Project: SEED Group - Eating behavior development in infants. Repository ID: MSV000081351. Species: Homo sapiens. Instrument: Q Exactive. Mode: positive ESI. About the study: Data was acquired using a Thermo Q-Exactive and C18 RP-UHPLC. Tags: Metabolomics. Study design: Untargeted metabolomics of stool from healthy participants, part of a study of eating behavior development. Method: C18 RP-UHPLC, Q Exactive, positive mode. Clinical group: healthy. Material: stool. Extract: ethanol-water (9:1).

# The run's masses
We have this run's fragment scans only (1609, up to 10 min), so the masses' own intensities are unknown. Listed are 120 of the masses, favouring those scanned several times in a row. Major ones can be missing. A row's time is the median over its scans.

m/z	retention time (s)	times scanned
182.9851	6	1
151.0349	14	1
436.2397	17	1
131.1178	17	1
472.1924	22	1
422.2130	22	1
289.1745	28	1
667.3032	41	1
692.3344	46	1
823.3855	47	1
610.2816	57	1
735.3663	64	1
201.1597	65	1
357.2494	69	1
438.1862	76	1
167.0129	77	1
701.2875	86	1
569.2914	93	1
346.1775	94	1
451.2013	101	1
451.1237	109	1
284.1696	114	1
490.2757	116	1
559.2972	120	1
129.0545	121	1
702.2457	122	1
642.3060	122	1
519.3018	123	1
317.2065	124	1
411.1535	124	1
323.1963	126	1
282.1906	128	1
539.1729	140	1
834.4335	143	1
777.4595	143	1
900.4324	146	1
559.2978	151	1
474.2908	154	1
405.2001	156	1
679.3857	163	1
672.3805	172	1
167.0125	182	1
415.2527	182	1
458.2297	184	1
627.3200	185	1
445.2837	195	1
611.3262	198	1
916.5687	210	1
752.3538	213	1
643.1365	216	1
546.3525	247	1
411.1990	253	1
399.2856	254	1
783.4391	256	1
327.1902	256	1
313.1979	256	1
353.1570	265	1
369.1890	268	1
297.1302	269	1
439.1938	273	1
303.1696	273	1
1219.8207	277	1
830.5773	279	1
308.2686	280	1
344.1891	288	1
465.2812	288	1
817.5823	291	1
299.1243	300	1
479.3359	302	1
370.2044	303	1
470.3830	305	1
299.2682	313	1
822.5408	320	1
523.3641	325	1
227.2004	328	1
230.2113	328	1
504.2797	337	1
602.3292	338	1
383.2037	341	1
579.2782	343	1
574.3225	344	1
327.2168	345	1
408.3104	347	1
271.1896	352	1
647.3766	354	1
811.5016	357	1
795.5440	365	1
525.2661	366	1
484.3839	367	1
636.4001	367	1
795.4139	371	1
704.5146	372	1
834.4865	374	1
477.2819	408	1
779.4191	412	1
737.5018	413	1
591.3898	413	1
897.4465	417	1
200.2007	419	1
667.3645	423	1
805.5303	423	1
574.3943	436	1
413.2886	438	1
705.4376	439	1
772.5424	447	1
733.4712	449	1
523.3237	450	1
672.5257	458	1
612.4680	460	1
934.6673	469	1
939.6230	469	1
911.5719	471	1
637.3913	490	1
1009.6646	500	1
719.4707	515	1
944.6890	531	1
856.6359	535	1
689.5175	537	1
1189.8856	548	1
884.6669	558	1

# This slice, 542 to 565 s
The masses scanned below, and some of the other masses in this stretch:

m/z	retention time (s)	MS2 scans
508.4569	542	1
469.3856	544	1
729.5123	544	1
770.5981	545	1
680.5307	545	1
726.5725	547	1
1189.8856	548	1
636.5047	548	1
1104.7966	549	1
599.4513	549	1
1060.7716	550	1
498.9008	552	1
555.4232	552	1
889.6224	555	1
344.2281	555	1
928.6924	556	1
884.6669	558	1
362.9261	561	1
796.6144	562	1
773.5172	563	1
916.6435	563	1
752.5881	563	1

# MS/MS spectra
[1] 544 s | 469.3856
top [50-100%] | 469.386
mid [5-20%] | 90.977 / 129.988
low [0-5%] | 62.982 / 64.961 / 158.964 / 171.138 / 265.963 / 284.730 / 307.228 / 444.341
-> The ion is C26H54NaO5+. This ion alone may not settle the call.

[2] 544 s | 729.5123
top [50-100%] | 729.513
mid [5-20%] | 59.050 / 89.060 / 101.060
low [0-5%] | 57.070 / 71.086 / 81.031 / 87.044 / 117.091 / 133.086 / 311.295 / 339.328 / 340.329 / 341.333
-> Ion C38H74NaO11+, likely [M+Na]+ of C38H74O11; structure open. This ion alone may not settle the call. Confidence 0.86.
Assigned peaks: 729.513 C38H74NaO11+ (precursor); 311.295 C20H39O2+; 117.091 C6H13O2+; 101.060 C5H9O2+; 87.044 C4H7O2+; 81.031 C3H6NaO+; 71.086 C5H11+; 59.050 C3H7O+; 57.070 C4H9+

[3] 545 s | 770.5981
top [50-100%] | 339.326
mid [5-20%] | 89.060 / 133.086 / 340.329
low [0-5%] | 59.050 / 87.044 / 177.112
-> Ion C40H84NO12+, likely [M+NH4]+ of C40H80O12; structure open. Confidence 0.85.
Assigned peaks: 339.326 C22H43O2+; 89.060 C4H9O2+
Chance of each structure for C40H80O12 [M+NH4]+: CCCCCCCCCCCCCCCCCCCC(=O)OCCOCCOCCOCCOCCOCCOCCOCCOCCOCCO (in silico), p=0.14; CCCCCCCCC=CCCCCCCCCOCCOCCOCCOCCOCCOCCOCCOCCOCCOCCOCCO (in silico), p=0.03; other, p=0.83

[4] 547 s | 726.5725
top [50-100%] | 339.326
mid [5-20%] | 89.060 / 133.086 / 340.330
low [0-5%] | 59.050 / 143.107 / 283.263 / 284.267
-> Ion C38H80NO11+, likely [M+NH4]+ of C38H76O11; structure open. Confidence 0.75.
Assigned peaks: 339.326 C22H43O2+; 143.107 C8H15O2+
Chance of each structure for C38H76O11 [M+NH4]+: CCCCCCCCC=CCCCCCCCCOCCOCCOCCOCCOCCOCCOCCOCCOCCOCCO, p=0.23; CCCCCCCCCCCCCCCCCCCC(=O)OCCOCCOCCOCCOCCOCCOCCOCCOCCO (in silico), p=0.11; other, p=0.66

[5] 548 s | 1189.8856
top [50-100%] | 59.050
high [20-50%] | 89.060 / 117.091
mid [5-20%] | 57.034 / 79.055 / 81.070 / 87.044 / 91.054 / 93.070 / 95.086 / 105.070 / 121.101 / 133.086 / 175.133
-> Small ions: 121.101 C9H13+, 117.091 C6H13O2+, 105.070 C8H9+, 95.086 C7H11+, 93.070 C7H9+, 91.054 C7H7+, 89.060 C4H9O2+, 87.044 C4H7O2+, 81.070 C6H9+, 79.055 C6H7+, 59.050 C3H7O+, 57.034 C3H5O+. Often a marker: 89.060 (polyethylene glycol unit); isomers are possible.

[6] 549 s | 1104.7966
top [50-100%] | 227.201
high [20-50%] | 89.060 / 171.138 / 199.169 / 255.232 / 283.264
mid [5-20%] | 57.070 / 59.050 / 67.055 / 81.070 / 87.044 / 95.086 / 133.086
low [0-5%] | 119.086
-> Small ions: 171.138 C10H19O2+, 95.086 C7H11+, 89.060 C4H9O2+, 87.044 C4H7O2+, 81.070 C6H9+, 67.055 C5H7+, 59.050 C3H7O+, 57.070 C4H9+. Often a marker: 89.060 (polyethylene glycol unit); isomers are possible.

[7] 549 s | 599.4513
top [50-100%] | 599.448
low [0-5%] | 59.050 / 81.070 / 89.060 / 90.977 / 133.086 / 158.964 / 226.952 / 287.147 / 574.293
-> Tentative composition C32H64NaO8+. This scan alone may not settle the call.

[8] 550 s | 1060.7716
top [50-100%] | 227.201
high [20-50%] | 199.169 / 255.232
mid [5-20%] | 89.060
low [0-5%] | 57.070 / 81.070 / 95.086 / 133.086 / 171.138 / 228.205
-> Ion C54H110NO18+, likely [M+NH4]+ of C54H106O18; structure open. Confidence 0.75.
Assigned peaks: 255.232 C16H31O2+; 227.201 C14H27O2+; 199.169 C12H23O2+; 89.060 C4H9O2+
Chance of each structure for C54H106O18 [M+NH4]+: CCCCCCCCCCCC(=O)OCCOCCOCCOCCOCCOCCOCCOCCOCCOCCOCCOCCOCCOCCOCCOC(=O)CCCCCCCCCCC (in silico), p=0.12; CCCCCCCCCCCCCC(=O)OCCOCCOCCOCCOCCOCCOCCOCCOCCOCCOCCOCCOCCOCCOCCOC(=O)CCCCCCCCC (in silico), p=0.05; other, p=0.83

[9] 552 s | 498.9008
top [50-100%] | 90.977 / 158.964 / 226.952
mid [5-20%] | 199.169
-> Reads as salt cluster ion. Confidence 0.96.

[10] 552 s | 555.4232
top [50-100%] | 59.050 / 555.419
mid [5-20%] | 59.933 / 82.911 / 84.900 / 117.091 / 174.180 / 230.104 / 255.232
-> Small ions: 117.091 C6H13O2+, 59.050 C3H7O+. Tentative formulas, best first: C30H60NaO7+ 0.20; C32H59O7+ 0.10.

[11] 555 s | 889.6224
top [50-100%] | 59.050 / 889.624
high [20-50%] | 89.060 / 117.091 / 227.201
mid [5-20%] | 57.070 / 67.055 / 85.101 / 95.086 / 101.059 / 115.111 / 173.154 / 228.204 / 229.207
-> Tentatively CCCCCCCCCCCC(=O)OCCOCCOCCOCCOCCOCCOCCOCCOCCOCCOCCOC(=O)CCCCCCCCCCC or a related isomer (C46H90O14, [M+Na]+). This scan alone may not settle the call. Confidence 0.62.
Assigned peaks: 889.624 C46H90NaO14+ (precursor); 227.201 C14H27O2+; 173.154 C10H21O2+; 117.091 C6H13O2+; 115.111 C7H15O+; 101.059 C5H9O2+; 95.086 C7H11+; 89.060 C4H9O2+; 85.101 C6H13+; 67.055 C5H7+; 59.050 C3H7O+; 57.070 C4H9+

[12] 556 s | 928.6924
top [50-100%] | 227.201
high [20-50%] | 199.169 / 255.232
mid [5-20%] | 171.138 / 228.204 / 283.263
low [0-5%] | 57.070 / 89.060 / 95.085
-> Tentatively CCCCCCCCCCCC(=O)OCCOCCOCCOCCOCCOCCOCCOCCOCCOCCOCCOCCOC(=O)CCCCCCCCCCC or a related isomer (C48H94O15, [M+NH4]+). Confidence 0.54.
Assigned peaks: 283.263 C18H35O2+; 255.232 C16H31O2+; 227.201 C14H27O2+; 199.169 C12H23O2+; 171.138 C10H19O2+

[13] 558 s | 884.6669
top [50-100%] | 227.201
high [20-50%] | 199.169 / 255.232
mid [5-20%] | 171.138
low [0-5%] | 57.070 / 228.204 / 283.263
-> Comes out with scan 11, and the two masses fit one molecule, C46H90O14, as [M+Na]+ there and [M+NH4]+ here. The ion is then C46H94NO14+.
Assigned peaks: 283.263 C18H35O2+; 255.232 C16H31O2+; 227.201 C14H27O2+; 199.169 C12H23O2+; 171.138 C10H19O2+

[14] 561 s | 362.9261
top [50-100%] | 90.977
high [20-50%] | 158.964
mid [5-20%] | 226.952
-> Reads as salt cluster ion. Confidence 0.94.

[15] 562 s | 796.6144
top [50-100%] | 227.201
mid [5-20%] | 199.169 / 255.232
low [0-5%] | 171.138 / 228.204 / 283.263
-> Tentatively CCCCCCCCCCCC(=O)OCCOCCOCCOCCOCCOCCOCCOCCOCCOC(=O)CCCCCCCCCCC or a related isomer (C42H82O12, [M+NH4]+). Confidence 0.59.
Assigned peaks: 255.232 C16H31O2+; 227.201 C14H27O2+; 199.169 C12H23O2+; 171.138 C10H19O2+

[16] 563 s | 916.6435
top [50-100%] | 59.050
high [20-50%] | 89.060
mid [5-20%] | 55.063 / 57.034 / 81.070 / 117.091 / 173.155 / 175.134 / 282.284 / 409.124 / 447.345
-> Small ions: 117.091 C6H13O2+, 89.060 C4H9O2+, 81.070 C6H9+, 59.050 C3H7O+, 57.034 C3H5O+. Often a marker: 89.060 (polyethylene glycol unit); isomers are possible.

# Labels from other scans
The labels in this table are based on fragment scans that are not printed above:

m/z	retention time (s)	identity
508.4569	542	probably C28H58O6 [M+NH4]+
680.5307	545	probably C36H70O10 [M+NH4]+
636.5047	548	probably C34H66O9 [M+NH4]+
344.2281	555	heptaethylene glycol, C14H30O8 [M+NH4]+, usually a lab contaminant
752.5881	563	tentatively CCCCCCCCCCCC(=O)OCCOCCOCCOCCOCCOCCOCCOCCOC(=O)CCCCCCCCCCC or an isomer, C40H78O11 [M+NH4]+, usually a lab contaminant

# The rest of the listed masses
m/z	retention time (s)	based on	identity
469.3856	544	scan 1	probably C26H54NaO5+
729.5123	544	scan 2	probably C38H74O11 [M+Na]+
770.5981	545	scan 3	probably C40H80O12 [M+NH4]+
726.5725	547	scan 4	probably C38H76O11 [M+NH4]+
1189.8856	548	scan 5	unlabelled
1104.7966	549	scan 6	unlabelled
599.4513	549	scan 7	tentatively C32H64NaO8+
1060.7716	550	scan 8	probably C54H106O18 [M+NH4]+
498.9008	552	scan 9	probably a salt cluster ion
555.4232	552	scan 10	unlabelled
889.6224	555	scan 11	tentatively CCCCCCCCCCCC(=O)OCCOCCOCCOCCOCCOCCOCCOCCOCCOCCOCCOC(=O)CCCCCCCCCCC or an isomer, C46H90O14 [M+Na]+, usually a lab contaminant
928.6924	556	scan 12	tentatively CCCCCCCCCCCC(=O)OCCOCCOCCOCCOCCOCCOCCOCCOCCOCCOCCOCCOC(=O)CCCCCCCCCCC or an isomer, C48H94O15 [M+NH4]+, usually a lab contaminant
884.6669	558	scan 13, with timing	probably [M+NH4]+ of the molecule that gives 889.6224 (C46H90O14), usually a lab contaminant
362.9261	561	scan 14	probably a salt cluster ion
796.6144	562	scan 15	tentatively CCCCCCCCCCCC(=O)OCCOCCOCCOCCOCCOCCOCCOCCOCCOC(=O)CCCCCCCCCCC or an isomer, C42H82O12 [M+NH4]+, usually a lab contaminant
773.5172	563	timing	probably [M+K]+ of the molecule that gives 752.5881 (C40H78O11), usually a lab contaminant
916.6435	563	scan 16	unlabelled

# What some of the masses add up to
- At 555 s, 2 masses probably come from one molecule, tentatively CCCCCCCCCCCC(=O)OCCOCCOCCOCCOCCOCCOCCOCCOCCOCCOCCOC(=O)CCCCCCCCCCC or an isomer (C46H90O14), usually a lab contaminant: 889.6224 [M+Na]+ and 884.6669 [M+NH4]+.
- At 563 s, 2 masses probably come from one molecule, tentatively CCCCCCCCCCCC(=O)OCCOCCOCCOCCOCCOCCOCCOCCOC(=O)CCCCCCCCCCC or an isomer (C40H78O11), usually a lab contaminant: 752.5881 [M+NH4]+ and 773.5172 [M+K]+.